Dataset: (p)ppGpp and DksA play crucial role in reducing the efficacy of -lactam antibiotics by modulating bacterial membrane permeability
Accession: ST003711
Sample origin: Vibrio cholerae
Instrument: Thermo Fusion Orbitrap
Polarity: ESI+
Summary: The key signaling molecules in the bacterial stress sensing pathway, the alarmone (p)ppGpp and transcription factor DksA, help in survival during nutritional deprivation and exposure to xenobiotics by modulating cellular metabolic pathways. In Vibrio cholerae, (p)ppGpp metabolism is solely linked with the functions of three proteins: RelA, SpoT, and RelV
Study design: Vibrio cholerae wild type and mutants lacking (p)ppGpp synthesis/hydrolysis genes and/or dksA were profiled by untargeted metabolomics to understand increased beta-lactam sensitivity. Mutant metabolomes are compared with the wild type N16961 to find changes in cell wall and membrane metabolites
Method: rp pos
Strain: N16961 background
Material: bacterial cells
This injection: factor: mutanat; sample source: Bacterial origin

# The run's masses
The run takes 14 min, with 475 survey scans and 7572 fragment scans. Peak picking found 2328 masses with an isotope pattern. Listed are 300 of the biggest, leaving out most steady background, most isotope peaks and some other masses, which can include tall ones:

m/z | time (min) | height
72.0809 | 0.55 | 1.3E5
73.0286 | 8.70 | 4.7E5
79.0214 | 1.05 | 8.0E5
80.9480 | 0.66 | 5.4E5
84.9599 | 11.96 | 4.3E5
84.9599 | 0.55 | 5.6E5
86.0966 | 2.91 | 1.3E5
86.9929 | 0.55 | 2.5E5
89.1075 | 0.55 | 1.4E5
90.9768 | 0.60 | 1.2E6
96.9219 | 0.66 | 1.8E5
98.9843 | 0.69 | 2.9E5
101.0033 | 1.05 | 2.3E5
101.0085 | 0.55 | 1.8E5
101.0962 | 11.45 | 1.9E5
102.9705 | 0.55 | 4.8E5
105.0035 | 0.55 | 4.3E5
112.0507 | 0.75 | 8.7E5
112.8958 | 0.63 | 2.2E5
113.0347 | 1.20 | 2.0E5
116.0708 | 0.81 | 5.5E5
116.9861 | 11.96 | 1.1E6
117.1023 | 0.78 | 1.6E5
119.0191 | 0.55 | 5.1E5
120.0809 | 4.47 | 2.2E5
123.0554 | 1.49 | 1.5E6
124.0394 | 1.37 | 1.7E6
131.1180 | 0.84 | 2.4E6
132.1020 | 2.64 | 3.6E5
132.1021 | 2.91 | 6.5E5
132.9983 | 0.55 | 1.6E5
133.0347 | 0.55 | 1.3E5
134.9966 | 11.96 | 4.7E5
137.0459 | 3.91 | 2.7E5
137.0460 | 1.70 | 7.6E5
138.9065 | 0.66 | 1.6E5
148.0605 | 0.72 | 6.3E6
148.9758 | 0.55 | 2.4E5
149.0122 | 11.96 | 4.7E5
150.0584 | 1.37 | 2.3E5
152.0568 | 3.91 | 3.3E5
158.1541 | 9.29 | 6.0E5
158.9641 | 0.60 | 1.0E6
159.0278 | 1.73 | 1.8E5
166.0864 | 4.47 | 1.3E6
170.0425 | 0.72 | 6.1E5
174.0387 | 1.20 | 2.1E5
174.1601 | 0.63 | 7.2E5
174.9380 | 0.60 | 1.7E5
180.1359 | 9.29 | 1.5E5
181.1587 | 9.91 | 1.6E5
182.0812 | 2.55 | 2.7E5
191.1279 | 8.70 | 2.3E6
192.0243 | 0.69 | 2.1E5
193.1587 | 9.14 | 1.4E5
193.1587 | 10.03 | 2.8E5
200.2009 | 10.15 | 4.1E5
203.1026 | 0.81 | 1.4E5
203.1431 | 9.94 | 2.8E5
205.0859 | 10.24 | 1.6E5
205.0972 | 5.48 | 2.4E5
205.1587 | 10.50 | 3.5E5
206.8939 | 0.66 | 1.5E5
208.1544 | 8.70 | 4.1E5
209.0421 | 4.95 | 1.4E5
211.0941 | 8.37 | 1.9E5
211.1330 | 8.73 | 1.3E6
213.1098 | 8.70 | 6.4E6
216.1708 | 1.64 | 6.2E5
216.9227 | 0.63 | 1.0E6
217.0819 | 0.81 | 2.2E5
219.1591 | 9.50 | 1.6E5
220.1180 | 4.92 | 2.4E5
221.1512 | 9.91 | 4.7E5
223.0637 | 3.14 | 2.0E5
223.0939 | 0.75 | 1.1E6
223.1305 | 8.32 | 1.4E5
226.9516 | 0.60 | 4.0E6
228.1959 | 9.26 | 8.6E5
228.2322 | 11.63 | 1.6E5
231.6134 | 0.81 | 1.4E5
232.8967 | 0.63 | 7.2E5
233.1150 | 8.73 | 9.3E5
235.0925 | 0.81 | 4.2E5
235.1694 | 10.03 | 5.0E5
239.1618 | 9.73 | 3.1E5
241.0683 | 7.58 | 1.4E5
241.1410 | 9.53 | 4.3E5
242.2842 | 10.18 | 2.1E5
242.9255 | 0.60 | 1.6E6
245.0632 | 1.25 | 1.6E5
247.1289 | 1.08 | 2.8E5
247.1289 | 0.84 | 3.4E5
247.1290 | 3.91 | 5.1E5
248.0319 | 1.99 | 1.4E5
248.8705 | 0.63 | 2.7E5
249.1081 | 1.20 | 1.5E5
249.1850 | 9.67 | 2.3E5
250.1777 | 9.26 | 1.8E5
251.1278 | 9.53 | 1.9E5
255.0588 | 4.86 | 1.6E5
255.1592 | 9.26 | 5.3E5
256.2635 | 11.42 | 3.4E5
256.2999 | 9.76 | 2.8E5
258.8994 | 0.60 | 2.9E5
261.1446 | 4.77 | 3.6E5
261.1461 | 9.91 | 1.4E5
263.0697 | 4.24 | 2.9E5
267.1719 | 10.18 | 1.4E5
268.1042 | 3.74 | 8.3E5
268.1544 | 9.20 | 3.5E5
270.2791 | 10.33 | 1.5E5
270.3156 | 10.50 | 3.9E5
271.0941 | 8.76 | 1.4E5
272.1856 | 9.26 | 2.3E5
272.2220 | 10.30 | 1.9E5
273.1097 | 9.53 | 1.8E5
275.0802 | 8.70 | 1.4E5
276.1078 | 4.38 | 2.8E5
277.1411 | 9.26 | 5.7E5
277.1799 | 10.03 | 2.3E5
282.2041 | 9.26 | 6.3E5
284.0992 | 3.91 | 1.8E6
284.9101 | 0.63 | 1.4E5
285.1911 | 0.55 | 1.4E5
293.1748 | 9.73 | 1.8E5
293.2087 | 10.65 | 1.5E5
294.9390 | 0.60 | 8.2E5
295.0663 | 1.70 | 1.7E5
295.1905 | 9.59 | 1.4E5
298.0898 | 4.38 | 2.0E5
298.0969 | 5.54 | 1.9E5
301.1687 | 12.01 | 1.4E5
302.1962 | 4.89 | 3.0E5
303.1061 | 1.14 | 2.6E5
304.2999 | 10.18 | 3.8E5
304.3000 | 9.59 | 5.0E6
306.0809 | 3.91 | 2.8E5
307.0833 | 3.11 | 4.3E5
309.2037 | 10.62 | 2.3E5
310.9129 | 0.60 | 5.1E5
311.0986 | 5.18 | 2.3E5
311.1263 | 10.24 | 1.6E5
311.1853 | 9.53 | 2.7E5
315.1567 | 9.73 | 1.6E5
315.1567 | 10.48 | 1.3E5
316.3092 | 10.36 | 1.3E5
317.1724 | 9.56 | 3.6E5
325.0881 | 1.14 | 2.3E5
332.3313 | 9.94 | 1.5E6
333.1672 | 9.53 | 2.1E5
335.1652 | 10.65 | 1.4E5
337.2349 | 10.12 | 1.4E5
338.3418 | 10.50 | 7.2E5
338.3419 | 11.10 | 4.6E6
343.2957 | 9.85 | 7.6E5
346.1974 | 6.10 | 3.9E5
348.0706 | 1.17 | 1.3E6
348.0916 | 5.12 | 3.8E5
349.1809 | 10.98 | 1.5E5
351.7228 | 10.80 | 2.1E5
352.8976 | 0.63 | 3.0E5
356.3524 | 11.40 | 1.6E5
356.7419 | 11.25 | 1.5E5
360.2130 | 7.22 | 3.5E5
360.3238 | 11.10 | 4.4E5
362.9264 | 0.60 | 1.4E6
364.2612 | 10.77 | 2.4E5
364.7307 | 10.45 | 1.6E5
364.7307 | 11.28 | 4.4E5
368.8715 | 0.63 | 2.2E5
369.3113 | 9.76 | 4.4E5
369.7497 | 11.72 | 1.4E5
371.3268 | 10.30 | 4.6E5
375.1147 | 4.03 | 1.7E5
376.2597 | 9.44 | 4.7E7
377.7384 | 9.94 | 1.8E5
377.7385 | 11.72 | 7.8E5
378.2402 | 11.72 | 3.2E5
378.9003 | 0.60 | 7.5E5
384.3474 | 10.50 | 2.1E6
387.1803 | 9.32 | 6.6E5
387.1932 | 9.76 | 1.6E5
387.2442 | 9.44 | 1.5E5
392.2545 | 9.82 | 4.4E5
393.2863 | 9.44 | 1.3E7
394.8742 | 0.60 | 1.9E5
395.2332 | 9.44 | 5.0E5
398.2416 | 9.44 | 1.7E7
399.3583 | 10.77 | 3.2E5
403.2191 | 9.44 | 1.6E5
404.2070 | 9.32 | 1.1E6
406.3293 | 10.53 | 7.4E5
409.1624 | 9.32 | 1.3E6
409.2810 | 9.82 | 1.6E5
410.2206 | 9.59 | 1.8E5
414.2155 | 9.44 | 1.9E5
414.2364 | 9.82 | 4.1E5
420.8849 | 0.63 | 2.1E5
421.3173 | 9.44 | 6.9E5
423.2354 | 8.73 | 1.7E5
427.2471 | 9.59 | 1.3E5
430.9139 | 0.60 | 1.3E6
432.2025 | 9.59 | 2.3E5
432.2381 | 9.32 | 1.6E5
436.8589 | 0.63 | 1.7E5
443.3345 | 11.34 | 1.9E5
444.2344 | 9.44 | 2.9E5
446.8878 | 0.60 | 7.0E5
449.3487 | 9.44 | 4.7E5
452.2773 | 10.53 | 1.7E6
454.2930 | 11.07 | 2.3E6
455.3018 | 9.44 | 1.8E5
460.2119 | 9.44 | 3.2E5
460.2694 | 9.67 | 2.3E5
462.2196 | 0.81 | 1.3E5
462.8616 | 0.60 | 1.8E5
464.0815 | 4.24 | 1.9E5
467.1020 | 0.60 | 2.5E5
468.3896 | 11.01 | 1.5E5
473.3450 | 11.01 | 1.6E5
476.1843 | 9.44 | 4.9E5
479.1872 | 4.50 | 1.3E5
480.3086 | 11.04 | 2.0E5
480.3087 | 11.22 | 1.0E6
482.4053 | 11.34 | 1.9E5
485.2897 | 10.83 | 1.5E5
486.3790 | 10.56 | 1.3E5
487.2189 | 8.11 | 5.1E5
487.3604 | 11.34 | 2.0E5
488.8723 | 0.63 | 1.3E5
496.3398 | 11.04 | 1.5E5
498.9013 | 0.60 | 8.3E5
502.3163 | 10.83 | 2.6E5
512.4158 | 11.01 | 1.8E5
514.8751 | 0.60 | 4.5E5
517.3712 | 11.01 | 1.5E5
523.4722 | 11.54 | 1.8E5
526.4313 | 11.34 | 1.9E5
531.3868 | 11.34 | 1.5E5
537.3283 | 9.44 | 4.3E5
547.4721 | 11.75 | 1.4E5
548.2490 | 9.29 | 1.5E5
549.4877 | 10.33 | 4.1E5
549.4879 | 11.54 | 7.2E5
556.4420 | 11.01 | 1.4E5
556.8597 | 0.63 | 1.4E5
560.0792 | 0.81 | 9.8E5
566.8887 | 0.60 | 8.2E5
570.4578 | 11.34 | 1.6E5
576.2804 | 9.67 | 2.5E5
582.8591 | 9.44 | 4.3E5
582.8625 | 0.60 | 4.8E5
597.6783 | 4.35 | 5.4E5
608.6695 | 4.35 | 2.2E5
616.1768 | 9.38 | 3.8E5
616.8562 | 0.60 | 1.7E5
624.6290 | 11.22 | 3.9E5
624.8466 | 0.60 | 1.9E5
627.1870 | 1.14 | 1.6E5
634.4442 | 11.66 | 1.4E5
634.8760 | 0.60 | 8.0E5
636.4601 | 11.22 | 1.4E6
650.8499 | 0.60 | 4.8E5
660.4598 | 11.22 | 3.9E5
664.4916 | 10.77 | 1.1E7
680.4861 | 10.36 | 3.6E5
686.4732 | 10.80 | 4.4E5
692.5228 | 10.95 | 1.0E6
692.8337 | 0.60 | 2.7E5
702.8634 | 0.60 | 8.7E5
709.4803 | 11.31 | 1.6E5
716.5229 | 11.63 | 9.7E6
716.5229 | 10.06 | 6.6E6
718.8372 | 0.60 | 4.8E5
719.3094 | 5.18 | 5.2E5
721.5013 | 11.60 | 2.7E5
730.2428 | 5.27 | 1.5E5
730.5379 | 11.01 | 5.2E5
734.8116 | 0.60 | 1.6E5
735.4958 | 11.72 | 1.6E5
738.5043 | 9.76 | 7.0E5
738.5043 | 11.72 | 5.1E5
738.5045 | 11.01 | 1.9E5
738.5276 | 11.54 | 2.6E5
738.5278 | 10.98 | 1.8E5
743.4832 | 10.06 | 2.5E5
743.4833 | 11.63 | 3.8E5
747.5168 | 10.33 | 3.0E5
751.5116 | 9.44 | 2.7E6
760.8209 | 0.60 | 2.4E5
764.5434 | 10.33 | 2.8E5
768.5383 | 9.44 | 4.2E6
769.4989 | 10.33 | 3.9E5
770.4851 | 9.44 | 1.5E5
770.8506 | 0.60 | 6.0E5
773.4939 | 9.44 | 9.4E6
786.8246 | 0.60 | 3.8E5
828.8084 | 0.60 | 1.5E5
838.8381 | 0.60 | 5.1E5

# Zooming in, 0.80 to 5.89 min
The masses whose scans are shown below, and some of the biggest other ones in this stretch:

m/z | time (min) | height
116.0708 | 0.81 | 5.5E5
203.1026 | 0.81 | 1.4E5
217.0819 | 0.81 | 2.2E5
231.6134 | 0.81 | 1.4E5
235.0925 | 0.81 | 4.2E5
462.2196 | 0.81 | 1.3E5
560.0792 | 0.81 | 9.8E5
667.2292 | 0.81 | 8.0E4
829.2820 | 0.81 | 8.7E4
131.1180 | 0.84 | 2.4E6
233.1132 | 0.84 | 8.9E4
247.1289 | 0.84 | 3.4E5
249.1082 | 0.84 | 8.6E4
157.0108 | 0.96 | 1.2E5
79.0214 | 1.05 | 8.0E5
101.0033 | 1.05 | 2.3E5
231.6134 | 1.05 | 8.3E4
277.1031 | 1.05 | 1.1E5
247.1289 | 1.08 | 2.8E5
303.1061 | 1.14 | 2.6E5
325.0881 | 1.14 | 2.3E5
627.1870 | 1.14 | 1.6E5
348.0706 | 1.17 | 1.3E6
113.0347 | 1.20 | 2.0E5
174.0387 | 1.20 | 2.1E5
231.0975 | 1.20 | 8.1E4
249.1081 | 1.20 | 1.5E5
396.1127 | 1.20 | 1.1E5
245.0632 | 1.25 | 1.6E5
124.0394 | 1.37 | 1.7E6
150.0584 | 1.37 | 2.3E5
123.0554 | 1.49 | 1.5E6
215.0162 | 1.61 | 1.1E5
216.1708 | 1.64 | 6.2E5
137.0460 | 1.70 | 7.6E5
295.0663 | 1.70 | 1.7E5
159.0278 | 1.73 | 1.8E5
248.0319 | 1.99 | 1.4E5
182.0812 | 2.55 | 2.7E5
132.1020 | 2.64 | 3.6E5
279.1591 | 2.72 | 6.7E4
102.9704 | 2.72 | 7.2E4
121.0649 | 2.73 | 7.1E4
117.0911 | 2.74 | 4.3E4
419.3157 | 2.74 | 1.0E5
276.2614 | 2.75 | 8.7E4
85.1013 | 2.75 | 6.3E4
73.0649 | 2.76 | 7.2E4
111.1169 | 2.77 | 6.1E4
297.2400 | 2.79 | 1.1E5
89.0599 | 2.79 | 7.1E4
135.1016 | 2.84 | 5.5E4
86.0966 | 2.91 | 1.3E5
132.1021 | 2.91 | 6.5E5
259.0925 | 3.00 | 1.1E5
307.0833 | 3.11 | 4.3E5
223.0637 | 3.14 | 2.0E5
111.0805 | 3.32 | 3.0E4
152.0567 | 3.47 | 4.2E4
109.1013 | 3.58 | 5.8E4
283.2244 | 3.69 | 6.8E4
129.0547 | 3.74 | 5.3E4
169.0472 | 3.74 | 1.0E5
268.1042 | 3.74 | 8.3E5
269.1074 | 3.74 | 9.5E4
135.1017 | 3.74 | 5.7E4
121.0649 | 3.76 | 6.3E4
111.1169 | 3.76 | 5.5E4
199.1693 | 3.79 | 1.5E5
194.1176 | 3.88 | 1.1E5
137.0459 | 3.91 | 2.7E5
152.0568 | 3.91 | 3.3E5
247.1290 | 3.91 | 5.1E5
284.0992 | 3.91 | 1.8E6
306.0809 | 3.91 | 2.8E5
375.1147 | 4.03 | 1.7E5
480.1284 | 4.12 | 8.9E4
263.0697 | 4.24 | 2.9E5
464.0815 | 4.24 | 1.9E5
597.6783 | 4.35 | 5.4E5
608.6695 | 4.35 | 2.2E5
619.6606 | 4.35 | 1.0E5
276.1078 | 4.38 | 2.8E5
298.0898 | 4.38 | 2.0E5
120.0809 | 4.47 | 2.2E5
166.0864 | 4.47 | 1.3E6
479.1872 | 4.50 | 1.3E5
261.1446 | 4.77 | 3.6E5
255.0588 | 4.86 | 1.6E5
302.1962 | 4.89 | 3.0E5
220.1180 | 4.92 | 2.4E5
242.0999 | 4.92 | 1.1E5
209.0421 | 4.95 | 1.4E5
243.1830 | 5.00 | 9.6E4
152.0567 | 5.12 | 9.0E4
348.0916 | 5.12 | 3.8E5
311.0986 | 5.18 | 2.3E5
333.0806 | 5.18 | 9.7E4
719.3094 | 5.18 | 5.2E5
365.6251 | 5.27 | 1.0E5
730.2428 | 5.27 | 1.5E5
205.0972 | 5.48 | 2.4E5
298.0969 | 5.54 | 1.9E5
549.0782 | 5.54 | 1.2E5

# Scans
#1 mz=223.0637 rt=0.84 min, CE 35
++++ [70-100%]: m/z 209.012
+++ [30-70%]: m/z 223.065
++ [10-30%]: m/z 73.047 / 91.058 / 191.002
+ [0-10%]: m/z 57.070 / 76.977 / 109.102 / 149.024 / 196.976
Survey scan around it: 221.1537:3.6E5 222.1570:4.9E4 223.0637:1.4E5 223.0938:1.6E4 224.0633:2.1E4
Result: Reads as metal adduct ion. Estimated probability 0.55.

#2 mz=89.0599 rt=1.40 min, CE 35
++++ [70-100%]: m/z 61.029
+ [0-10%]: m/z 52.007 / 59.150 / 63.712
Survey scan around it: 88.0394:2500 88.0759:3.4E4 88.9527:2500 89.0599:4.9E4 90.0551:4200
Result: Composition C4H9O2+; not identified further. Estimated probability 1.00.

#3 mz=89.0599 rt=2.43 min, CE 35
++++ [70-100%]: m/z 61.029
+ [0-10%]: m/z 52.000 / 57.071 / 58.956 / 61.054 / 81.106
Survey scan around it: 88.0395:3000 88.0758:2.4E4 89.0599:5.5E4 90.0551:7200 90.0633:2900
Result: Composition C4H9O2+; not identified further. Estimated probability 1.00.
Chance of each structure for C4H8O2 [M+H]+:
  Ethyl acetate, CCOC(C)=O (7%)
  Isopropyl formate, CC(C)OC=O (5%)
  other (88%)

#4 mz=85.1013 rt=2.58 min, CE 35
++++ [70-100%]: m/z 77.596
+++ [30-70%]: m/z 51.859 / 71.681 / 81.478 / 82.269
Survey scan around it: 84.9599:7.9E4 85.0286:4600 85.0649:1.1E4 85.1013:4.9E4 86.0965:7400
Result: Tentative composition C6H13+. This scan alone may not settle the call. Some main peaks are unassigned, so the spectrum may be mixed. The spectrum may be mixed.

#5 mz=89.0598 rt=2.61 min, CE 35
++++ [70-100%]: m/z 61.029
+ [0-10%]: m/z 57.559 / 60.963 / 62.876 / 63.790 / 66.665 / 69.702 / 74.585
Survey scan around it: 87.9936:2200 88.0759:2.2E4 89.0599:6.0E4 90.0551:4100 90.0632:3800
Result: [M+H]+ of C4H8O2; best candidate, uncertain: Ethyl acetate, CCOC(C)=O. This scan alone may not settle the call. Estimated probability 0.54.
Chance of each structure for C4H8O2 [M+H]+:
  Ethyl acetate, CCOC(C)=O (54%)
  Isopropyl formate, CC(C)OC=O (7%)
  other (39%)

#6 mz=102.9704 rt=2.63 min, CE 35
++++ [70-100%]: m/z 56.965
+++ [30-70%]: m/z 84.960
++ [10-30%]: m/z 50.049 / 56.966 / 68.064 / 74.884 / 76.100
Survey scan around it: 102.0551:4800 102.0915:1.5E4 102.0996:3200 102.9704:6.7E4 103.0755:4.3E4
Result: Reads as inorganic or metal-containing ion. Estimated probability 0.65.

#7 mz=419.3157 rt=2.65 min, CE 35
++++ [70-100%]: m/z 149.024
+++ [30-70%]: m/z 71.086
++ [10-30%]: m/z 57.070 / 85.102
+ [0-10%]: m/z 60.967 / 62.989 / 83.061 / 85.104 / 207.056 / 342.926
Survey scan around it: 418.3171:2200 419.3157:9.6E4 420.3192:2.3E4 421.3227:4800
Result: Formula candidates: C26H43O4+ 0.85. Top candidate: [M+H]+ of C26H42O4. By mass alone: 85.102 C6H13+, 71.086 C5H11+, 57.070 C4H9+.

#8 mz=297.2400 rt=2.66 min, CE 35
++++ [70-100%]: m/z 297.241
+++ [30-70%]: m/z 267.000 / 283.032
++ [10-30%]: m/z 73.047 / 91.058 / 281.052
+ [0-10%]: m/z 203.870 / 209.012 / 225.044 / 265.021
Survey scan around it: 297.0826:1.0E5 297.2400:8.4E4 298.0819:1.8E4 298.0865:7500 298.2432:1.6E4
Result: Composition C16H34NaO3+; not identified further. Another ion of the same compound would help confirm this. Some main peaks are unassigned, so the spectrum may be mixed. The spectrum may be mixed.

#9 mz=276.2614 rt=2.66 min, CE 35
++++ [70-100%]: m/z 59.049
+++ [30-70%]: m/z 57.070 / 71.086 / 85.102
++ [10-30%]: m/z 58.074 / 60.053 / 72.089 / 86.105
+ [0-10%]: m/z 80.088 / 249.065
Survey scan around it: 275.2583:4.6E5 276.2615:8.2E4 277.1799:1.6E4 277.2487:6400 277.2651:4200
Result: Likely formula C16H34O3 ([M+H]+, ion C16H35O3+). The selected precursor is its M+1 isotope peak. Estimated probability 0.92.

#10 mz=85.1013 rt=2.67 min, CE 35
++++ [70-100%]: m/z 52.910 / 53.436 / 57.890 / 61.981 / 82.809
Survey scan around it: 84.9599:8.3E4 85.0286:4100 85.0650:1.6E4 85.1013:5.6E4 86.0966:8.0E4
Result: Tentative composition C6H13+. Some main peaks are unassigned, so the spectrum may be mixed. The spectrum may be mixed.

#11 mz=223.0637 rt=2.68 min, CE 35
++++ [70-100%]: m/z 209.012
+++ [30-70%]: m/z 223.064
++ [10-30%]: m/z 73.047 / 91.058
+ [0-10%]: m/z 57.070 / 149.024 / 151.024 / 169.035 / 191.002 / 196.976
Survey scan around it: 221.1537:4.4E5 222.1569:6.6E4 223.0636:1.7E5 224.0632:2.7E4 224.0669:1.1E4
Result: Reads as metal adduct ion. Estimated probability 0.55.

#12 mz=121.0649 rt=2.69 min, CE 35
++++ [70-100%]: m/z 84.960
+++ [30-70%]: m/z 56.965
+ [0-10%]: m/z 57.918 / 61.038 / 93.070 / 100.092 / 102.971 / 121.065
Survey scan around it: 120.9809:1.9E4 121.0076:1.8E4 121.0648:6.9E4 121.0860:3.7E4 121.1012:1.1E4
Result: Tentative composition C8H9O+. This spectrum alone may not be enough to confirm it. Some main peaks are unassigned, so the spectrum may be mixed. The spectrum may be mixed.

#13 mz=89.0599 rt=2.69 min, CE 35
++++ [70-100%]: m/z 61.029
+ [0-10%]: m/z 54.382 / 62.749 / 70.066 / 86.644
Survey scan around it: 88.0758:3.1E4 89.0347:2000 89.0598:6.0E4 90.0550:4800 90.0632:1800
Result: [M+H]+ of C4H8O2; a weak lead is Ethyl acetate, CCOC(C)=O or something close to it. Estimated probability 0.51.
Chance of each structure for C4H8O2 [M+H]+:
  Ethyl acetate, CCOC(C)=O (48%)
  other (52%)

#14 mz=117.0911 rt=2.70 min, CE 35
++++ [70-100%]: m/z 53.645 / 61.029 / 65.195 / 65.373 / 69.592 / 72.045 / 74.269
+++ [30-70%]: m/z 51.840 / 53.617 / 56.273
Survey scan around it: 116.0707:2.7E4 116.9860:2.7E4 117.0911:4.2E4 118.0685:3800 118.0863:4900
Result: Composition C6H13O2+; not identified further. This scan alone may not settle the call. Some main peaks are unassigned, so the spectrum may be mixed.

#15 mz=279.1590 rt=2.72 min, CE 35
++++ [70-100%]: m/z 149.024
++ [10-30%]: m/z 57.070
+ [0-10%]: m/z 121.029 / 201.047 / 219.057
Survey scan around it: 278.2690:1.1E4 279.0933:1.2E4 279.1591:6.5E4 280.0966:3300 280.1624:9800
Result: Assigned ions: 149.024 C8H5O3+, 57.070 C4H9+. [M+H]+ of C16H22O4; probably Dibutyl phthalate, CCCCOC(=O)c1ccccc1C(=O)OCCCC or a near isomer. Estimated probability 0.82. Likely class: Benzene and substituted derivatives.

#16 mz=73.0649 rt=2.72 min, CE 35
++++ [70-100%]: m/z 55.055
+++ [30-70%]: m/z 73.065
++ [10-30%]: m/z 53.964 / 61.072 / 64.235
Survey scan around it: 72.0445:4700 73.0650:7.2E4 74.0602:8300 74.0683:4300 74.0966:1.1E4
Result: Likely formula C4H8O ([M+H]+, ion C4H9O+). Estimated probability 0.71.
Chance of each structure for C4H8O [M+H]+:
  2-methylpropanal, CC(C)C=O (36%)
  Butanone, CCC(C)=O (12%)
  Butanal, CCCC=O (8%)
  other (44%)

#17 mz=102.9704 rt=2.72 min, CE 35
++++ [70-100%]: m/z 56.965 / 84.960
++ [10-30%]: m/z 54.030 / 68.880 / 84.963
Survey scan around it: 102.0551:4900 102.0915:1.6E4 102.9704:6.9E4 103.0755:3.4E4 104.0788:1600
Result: Reads as inorganic or metal-containing ion. Estimated probability 0.65.

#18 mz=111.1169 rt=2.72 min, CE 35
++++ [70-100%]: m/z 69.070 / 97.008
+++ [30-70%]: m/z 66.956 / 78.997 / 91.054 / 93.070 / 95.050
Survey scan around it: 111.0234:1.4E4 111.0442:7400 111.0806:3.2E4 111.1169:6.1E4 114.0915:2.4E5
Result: Composition C8H15+; not identified further. Some main peaks are unassigned, so the spectrum may be mixed.

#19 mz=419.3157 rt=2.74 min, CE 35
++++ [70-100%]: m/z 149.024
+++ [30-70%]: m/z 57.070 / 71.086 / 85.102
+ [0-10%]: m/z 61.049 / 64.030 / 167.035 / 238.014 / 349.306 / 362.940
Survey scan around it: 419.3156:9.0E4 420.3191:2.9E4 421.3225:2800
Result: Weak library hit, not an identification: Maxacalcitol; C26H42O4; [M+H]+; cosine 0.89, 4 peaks. Formula candidates: C26H43O4+ 0.83. Top candidate: [M+H]+ of C26H42O4. By mass alone: 85.102 C6H13+, 71.086 C5H11+, 57.070 C4H9+.

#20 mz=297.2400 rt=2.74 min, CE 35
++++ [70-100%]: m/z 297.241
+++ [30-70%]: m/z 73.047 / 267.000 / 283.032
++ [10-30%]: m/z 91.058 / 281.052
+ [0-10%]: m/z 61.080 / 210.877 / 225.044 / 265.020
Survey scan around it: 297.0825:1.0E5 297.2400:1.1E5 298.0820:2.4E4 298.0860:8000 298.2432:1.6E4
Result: Composition C16H34NaO3+; not identified further. Another ion of the same compound would help confirm this. Some main peaks are unassigned, so the spectrum may be mixed.

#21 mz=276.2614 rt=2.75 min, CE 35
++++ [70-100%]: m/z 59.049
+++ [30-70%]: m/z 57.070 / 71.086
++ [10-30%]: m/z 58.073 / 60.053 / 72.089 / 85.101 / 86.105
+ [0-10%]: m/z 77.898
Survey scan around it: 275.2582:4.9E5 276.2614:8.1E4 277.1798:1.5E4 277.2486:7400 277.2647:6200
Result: Likely formula C16H34O3 ([M+H]+, ion C16H35O3+). The selected precursor is its M+1 isotope peak. Estimated probability 0.92.

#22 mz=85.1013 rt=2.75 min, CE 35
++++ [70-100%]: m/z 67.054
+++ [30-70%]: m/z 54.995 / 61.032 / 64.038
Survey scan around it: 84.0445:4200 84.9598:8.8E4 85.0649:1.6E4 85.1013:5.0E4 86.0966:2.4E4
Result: Composition C6H13+; not identified further. Some main peaks are unassigned, so the spectrum may be mixed. The spectrum may be mixed.

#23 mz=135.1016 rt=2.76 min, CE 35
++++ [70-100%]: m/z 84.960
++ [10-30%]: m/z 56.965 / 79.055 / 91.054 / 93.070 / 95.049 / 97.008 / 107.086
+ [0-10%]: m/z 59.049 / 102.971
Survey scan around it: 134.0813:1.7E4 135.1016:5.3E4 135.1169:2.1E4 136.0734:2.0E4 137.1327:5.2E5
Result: Tentative composition C6H15O3+. Some main peaks are unassigned, so the spectrum may be mixed. The spectrum may be mixed.

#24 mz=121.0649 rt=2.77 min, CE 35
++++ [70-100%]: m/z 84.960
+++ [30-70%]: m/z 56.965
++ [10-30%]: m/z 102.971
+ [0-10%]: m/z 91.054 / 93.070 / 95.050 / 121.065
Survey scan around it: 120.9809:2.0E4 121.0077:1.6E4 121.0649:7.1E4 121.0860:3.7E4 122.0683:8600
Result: Tentative composition C8H9O+. This spectrum alone may not be enough to confirm it. Some main peaks are unassigned, so the spectrum may be mixed. The spectrum may be mixed.

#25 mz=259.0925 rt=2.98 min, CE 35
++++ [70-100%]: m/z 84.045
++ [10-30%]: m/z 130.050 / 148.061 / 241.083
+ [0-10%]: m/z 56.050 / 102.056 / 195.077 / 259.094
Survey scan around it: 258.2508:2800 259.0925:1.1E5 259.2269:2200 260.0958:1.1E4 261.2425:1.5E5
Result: [M+H-H2O]+ of C10H16N2O7; a weak lead is Glu-glu, NC(CCC(=O)O)C(=O)NC(CCC(=O)O)C(=O)O or something close to it. Estimated probability 0.54. Likely class: Carboxylic acids and derivatives.

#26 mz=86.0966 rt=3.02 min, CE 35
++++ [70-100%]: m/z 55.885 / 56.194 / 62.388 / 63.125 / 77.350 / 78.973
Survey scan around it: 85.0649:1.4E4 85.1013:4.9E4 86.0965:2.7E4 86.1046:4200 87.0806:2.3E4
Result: Composition C5H12N+; not identified further. Possibly formed in the source. Some main peaks are unassigned, so the spectrum may be mixed.

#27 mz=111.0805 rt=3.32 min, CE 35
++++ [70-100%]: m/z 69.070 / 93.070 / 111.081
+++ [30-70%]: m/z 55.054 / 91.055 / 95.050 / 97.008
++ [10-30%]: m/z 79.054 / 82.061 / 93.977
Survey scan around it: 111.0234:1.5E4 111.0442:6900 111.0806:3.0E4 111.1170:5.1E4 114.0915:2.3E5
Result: Likely formula C7H10O ([M+H]+, ion C7H11O+). Estimated probability 0.78. The spectrum may be mixed.

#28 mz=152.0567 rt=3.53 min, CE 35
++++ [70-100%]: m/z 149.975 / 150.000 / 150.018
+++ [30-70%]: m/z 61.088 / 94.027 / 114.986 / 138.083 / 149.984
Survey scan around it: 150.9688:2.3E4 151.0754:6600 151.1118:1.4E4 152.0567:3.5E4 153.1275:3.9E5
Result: Composition C5H6N5O+; not identified further. Possibly formed in the source. Some main peaks are unassigned, so the spectrum may be mixed.

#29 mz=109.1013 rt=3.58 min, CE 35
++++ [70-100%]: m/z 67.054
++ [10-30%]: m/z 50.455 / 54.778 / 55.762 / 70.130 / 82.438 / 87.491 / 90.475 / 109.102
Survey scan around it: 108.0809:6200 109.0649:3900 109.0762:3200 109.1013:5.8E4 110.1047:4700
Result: Composition C8H13+; not identified further. This scan alone may not settle the call.

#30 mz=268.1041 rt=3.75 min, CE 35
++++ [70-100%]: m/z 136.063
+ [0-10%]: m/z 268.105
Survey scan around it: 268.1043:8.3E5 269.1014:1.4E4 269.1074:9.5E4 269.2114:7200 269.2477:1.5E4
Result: Likely formula C10H13N5O4 ([M+H]+, ion C10H14N5O4+). This scan alone may not settle the call. Estimated probability 0.71.
Chance of each structure for C10H13N5O4 [M+H]+:
  Adenosine, Nc1ncnc2c1ncn2C1OC(CO)C(O)C1O (31%)
  2-(hydroxymethyl)-5-(2-imino-1H-purin-9-yl)oxolane-3,4-diol, N=c1nc2c(c[nH]1)ncn2C1OC(CO)C(O)C1O (4%)
  other (65%)

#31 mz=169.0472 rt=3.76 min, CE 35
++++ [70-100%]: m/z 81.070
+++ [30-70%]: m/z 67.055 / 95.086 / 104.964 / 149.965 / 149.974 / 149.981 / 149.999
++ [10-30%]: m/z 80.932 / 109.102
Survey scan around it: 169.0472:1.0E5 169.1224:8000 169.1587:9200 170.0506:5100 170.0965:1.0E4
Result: Composition C6H10NaO4+; not identified further. This scan alone may not settle the call. Some main peaks are unassigned, so the spectrum may be mixed.

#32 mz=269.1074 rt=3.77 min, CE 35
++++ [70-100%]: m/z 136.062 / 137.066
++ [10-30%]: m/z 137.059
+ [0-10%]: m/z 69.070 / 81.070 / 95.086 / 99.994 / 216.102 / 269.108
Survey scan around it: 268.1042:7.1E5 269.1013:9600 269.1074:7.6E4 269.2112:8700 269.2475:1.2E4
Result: Composition C10H14N5O4+; not identified further. The selected precursor is its M+1 isotope peak. Estimated probability 0.97.

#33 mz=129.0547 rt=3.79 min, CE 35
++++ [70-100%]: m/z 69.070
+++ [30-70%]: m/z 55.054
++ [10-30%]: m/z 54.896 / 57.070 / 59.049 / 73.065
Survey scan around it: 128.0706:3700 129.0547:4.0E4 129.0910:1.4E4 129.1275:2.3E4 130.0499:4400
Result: Fragments: 73.065 C4H9O+, 59.049 C3H7O+, 57.070 C4H9+, 55.054 C4H7+. Composition C6H9O3+; not identified further. Estimated probability 1.00.

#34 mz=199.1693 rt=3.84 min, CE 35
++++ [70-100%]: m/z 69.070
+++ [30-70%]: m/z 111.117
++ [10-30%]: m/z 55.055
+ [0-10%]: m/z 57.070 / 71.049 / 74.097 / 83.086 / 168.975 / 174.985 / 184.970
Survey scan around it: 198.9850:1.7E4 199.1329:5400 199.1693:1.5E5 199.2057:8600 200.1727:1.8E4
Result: Assigned product ions: 111.117 C8H15+, 83.086 C6H11+, 69.070 C5H9+, 55.055 C4H7+. Likely formula C12H22O2 ([M+H]+, ion C12H23O2+). Estimated probability 0.87.

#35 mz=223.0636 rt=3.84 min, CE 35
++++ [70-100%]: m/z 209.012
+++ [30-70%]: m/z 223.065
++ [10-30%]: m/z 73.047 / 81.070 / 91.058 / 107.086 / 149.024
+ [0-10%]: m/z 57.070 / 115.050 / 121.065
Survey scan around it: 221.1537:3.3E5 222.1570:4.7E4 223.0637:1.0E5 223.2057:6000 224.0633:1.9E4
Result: By mass alone: 121.065 C8H9O+, 107.086 C8H11+, 81.070 C6H9+, 57.070 C4H9+.

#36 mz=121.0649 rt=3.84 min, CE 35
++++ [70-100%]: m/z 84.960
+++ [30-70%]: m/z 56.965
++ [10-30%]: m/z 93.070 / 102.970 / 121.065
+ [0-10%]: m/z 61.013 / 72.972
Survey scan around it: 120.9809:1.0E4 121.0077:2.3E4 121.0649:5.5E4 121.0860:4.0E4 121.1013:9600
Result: Tentative composition C8H9O+. This spectrum alone may not be enough to confirm it. Some main peaks are unassigned, so the spectrum may be mixed. The spectrum may be mixed.

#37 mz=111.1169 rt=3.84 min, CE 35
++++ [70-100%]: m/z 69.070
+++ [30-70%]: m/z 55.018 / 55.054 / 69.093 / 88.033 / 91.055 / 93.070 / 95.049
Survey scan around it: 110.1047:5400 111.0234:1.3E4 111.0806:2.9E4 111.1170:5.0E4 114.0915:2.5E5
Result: Fragments: 69.070 C5H9+, 55.054 C4H7+. Composition C8H15+; not identified further.

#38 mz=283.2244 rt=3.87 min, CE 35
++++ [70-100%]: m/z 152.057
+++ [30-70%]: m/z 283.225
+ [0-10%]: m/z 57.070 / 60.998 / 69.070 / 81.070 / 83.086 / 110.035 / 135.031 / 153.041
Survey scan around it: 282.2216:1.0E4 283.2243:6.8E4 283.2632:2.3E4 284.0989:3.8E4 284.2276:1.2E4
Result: Composition C15H32NaO3+; not identified further. Another ion of the same compound would help confirm this. Some main peaks are unassigned, so the spectrum may be mixed.

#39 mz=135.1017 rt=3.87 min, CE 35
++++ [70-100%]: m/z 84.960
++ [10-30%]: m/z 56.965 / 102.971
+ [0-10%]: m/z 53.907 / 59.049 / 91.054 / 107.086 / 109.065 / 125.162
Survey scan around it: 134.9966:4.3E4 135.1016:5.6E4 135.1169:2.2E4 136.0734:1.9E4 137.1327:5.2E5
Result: Tentative composition C6H15O3+. Some main peaks are unassigned, so the spectrum may be mixed. The spectrum may be mixed.

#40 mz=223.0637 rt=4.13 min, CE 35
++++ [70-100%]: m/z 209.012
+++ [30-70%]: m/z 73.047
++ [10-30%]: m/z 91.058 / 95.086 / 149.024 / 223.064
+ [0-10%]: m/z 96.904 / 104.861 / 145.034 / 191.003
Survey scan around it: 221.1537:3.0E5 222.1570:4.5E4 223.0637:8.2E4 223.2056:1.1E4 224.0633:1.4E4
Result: Reads as metal adduct ion. Estimated probability 0.55.

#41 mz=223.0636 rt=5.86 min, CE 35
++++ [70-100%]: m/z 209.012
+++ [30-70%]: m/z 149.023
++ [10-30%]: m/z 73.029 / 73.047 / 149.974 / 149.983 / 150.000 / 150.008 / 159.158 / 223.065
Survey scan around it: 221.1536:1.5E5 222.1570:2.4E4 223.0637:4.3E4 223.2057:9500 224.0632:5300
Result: By mass alone: 73.029 C3H5O2+.

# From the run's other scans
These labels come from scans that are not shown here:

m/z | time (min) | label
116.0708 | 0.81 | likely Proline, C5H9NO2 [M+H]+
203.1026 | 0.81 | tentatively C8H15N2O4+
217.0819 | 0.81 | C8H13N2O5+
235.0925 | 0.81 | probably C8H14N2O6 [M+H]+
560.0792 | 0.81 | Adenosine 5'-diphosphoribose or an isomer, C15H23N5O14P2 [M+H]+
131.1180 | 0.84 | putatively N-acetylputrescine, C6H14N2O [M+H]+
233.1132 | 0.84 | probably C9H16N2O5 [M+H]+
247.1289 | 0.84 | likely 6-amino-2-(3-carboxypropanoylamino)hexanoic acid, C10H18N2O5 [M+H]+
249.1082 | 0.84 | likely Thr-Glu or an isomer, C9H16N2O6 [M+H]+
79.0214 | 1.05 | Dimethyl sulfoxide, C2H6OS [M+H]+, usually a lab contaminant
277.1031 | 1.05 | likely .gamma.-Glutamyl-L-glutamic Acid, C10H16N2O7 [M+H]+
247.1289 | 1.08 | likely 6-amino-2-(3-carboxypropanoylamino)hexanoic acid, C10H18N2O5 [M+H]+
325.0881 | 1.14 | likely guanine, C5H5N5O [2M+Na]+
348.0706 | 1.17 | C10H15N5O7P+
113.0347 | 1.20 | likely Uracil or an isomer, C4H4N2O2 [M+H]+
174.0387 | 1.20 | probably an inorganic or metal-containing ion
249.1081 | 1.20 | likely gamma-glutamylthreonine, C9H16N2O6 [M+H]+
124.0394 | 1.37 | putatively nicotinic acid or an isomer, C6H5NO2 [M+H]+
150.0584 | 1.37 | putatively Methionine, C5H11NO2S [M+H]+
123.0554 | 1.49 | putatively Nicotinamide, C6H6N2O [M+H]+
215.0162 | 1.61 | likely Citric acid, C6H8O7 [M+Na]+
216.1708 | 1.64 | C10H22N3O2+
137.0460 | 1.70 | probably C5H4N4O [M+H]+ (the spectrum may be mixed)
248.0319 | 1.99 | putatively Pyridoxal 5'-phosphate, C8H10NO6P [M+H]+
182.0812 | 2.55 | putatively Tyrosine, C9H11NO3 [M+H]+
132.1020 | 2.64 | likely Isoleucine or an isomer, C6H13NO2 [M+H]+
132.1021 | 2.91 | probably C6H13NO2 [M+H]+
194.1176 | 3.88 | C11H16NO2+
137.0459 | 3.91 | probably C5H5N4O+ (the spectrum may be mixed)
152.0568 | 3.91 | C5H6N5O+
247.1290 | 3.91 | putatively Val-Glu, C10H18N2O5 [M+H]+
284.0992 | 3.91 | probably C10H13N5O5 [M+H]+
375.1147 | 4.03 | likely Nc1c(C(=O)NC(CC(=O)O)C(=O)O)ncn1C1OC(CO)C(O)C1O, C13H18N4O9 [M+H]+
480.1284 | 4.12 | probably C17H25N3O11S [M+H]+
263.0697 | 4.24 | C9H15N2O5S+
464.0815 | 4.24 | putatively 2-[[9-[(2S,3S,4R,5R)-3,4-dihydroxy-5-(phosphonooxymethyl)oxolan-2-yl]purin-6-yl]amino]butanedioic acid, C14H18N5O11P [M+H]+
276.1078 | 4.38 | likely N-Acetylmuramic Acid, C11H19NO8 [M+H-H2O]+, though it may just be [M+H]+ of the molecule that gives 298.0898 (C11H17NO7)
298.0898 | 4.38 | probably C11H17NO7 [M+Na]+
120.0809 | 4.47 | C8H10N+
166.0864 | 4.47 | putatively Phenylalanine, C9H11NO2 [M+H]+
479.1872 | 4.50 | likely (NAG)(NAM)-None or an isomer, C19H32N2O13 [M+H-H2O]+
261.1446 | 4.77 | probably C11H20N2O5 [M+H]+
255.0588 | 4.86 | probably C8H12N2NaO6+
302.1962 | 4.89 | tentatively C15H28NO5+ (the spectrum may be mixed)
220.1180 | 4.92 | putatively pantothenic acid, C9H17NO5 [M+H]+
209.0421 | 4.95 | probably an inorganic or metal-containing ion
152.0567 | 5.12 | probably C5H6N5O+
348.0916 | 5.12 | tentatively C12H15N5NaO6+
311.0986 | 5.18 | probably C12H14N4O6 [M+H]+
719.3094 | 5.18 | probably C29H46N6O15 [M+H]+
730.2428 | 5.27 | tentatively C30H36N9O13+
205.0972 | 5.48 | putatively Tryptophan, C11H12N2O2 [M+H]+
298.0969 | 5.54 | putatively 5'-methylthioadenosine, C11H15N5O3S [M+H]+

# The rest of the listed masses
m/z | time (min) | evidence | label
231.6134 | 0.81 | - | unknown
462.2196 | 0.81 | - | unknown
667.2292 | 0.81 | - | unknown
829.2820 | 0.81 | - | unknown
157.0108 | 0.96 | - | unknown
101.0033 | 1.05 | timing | probably [M+Na]+ of the molecule that gives 79.0214 (Dimethyl sulfoxide), usually a lab contaminant
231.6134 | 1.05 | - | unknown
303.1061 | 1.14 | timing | probably [2M+H]+ of the molecule that gives 325.0881 (likely guanine)
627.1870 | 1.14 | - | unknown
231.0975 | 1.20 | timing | probably [M+H-H2O]+ of the molecule that gives 249.1081 (likely gamma-glutamylthreonine)
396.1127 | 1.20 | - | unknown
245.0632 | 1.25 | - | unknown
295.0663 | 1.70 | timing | probably [2M+Na]+ of the molecule that gives 137.0460 (C5H4N4O)
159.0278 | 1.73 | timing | probably [M+Na]+ of the molecule that gives 137.0460 (C5H4N4O)
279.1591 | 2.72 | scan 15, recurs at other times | likely Dibutyl phthalate or an isomer, C16H22O4 [M+H]+, usually a lab contaminant (perhaps background, or a peak's tail)
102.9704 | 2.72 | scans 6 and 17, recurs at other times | probably an inorganic or metal-containing ion (perhaps background, or a peak's tail)
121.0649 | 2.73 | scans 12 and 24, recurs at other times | tentatively C8H9O+ (the spectrum may be mixed) (perhaps background, or a peak's tail)
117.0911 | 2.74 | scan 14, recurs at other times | probably C6H13O2+ (the spectrum may be mixed) (perhaps background, or a peak's tail)
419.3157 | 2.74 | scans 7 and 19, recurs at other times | unknown (perhaps background, or a peak's tail)
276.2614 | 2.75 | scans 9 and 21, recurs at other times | perhaps an isotope peak of C16H35O3+ (perhaps background, or a peak's tail)
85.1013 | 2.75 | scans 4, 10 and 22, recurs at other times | tentatively C6H13+ (the spectrum may be mixed) (perhaps background, or a peak's tail)
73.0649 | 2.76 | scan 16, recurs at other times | probably C4H8O [M+H]+ (perhaps background, or a peak's tail)
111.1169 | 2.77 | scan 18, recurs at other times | probably C8H15+ (the spectrum may be mixed) (perhaps background, or a peak's tail)
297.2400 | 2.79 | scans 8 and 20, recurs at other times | probably C16H34NaO3+ (the spectrum may be mixed) (perhaps background, or a peak's tail)
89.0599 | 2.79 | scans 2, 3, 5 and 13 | tentatively Ethyl acetate, C4H8O2 [M+H]+, usually a lab contaminant
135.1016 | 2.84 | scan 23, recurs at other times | tentatively C6H15O3+ (the spectrum may be mixed) (perhaps background, or a peak's tail)
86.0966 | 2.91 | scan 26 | probably C5H12N+ (the spectrum may be mixed)
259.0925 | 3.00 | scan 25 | tentatively Glu-glu or an isomer, C10H16N2O7 [M+H-H2O]+
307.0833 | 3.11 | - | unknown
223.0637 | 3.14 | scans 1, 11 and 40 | probably a metal adduct ion
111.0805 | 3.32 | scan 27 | probably C7H10O [M+H]+ (the spectrum may be mixed)
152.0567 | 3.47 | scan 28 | probably C5H6N5O+ (the spectrum may be mixed)
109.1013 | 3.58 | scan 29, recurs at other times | probably C8H13+ (perhaps background, or a peak's tail)
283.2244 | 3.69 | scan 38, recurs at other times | probably C15H32NaO3+ (the spectrum may be mixed) (perhaps background, or a peak's tail)
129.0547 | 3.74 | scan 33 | C6H9O3+
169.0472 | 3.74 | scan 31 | probably C6H10NaO4+ (the spectrum may be mixed)
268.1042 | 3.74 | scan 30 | probably C10H13N5O4 [M+H]+
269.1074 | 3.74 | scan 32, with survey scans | probably an isotope peak of 268.1042
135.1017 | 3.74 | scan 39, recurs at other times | tentatively C6H15O3+ (the spectrum may be mixed) (perhaps background, or a peak's tail)
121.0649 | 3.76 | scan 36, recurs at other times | tentatively C8H9O+ (the spectrum may be mixed) (perhaps background, or a peak's tail)
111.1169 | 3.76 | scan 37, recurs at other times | probably C8H15+ (perhaps background, or a peak's tail)
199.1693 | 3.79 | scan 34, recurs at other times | probably C12H22O2 [M+H]+ (perhaps background, or a peak's tail)
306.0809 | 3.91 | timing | probably [M+Na]+ of the molecule that gives 284.0992 (C10H13N5O5)
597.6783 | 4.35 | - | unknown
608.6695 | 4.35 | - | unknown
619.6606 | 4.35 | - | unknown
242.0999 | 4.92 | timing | probably [M+Na]+ of the molecule that gives 220.1180 (putatively pantothenic acid)
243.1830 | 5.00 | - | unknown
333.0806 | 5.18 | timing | probably [M+Na]+ of the molecule that gives 311.0986 (C12H14N4O6)
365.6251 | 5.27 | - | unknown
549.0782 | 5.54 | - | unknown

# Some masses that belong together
- At 1.05 min, 2 masses probably come from one molecule, Dimethyl sulfoxide (C2H6OS), usually a lab contaminant: 79.0214 [M+H]+ and 101.0033 [M+Na]+.
- At 1.14 min, 2 masses probably come from one molecule, likely guanine (C5H5N5O): 325.0881 [2M+Na]+ and 303.1061 [2M+H]+.
- At 1.20 min, 2 masses probably come from one molecule, likely gamma-glutamylthreonine (C9H16N2O6): 249.1081 [M+H]+ and 231.0975 [M+H-H2O]+.
- At 1.70 min, 3 masses probably come from one molecule, C5H4N4O: 137.0460 [M+H]+, 159.0278 [M+Na]+ and 295.0663 [2M+Na]+.
- At 3.91 min, 2 masses probably come from one molecule, C10H13N5O5: 284.0992 [M+H]+ and 306.0809 [M+Na]+.
- At 4.92 min, 2 masses probably come from one molecule, putatively pantothenic acid (C9H17NO5): 220.1180 [M+H]+ and 242.0999 [M+Na]+.
- At 5.18 min, 2 masses probably come from one molecule, C12H14N4O6: 311.0986 [M+H]+ and 333.0806 [M+Na]+.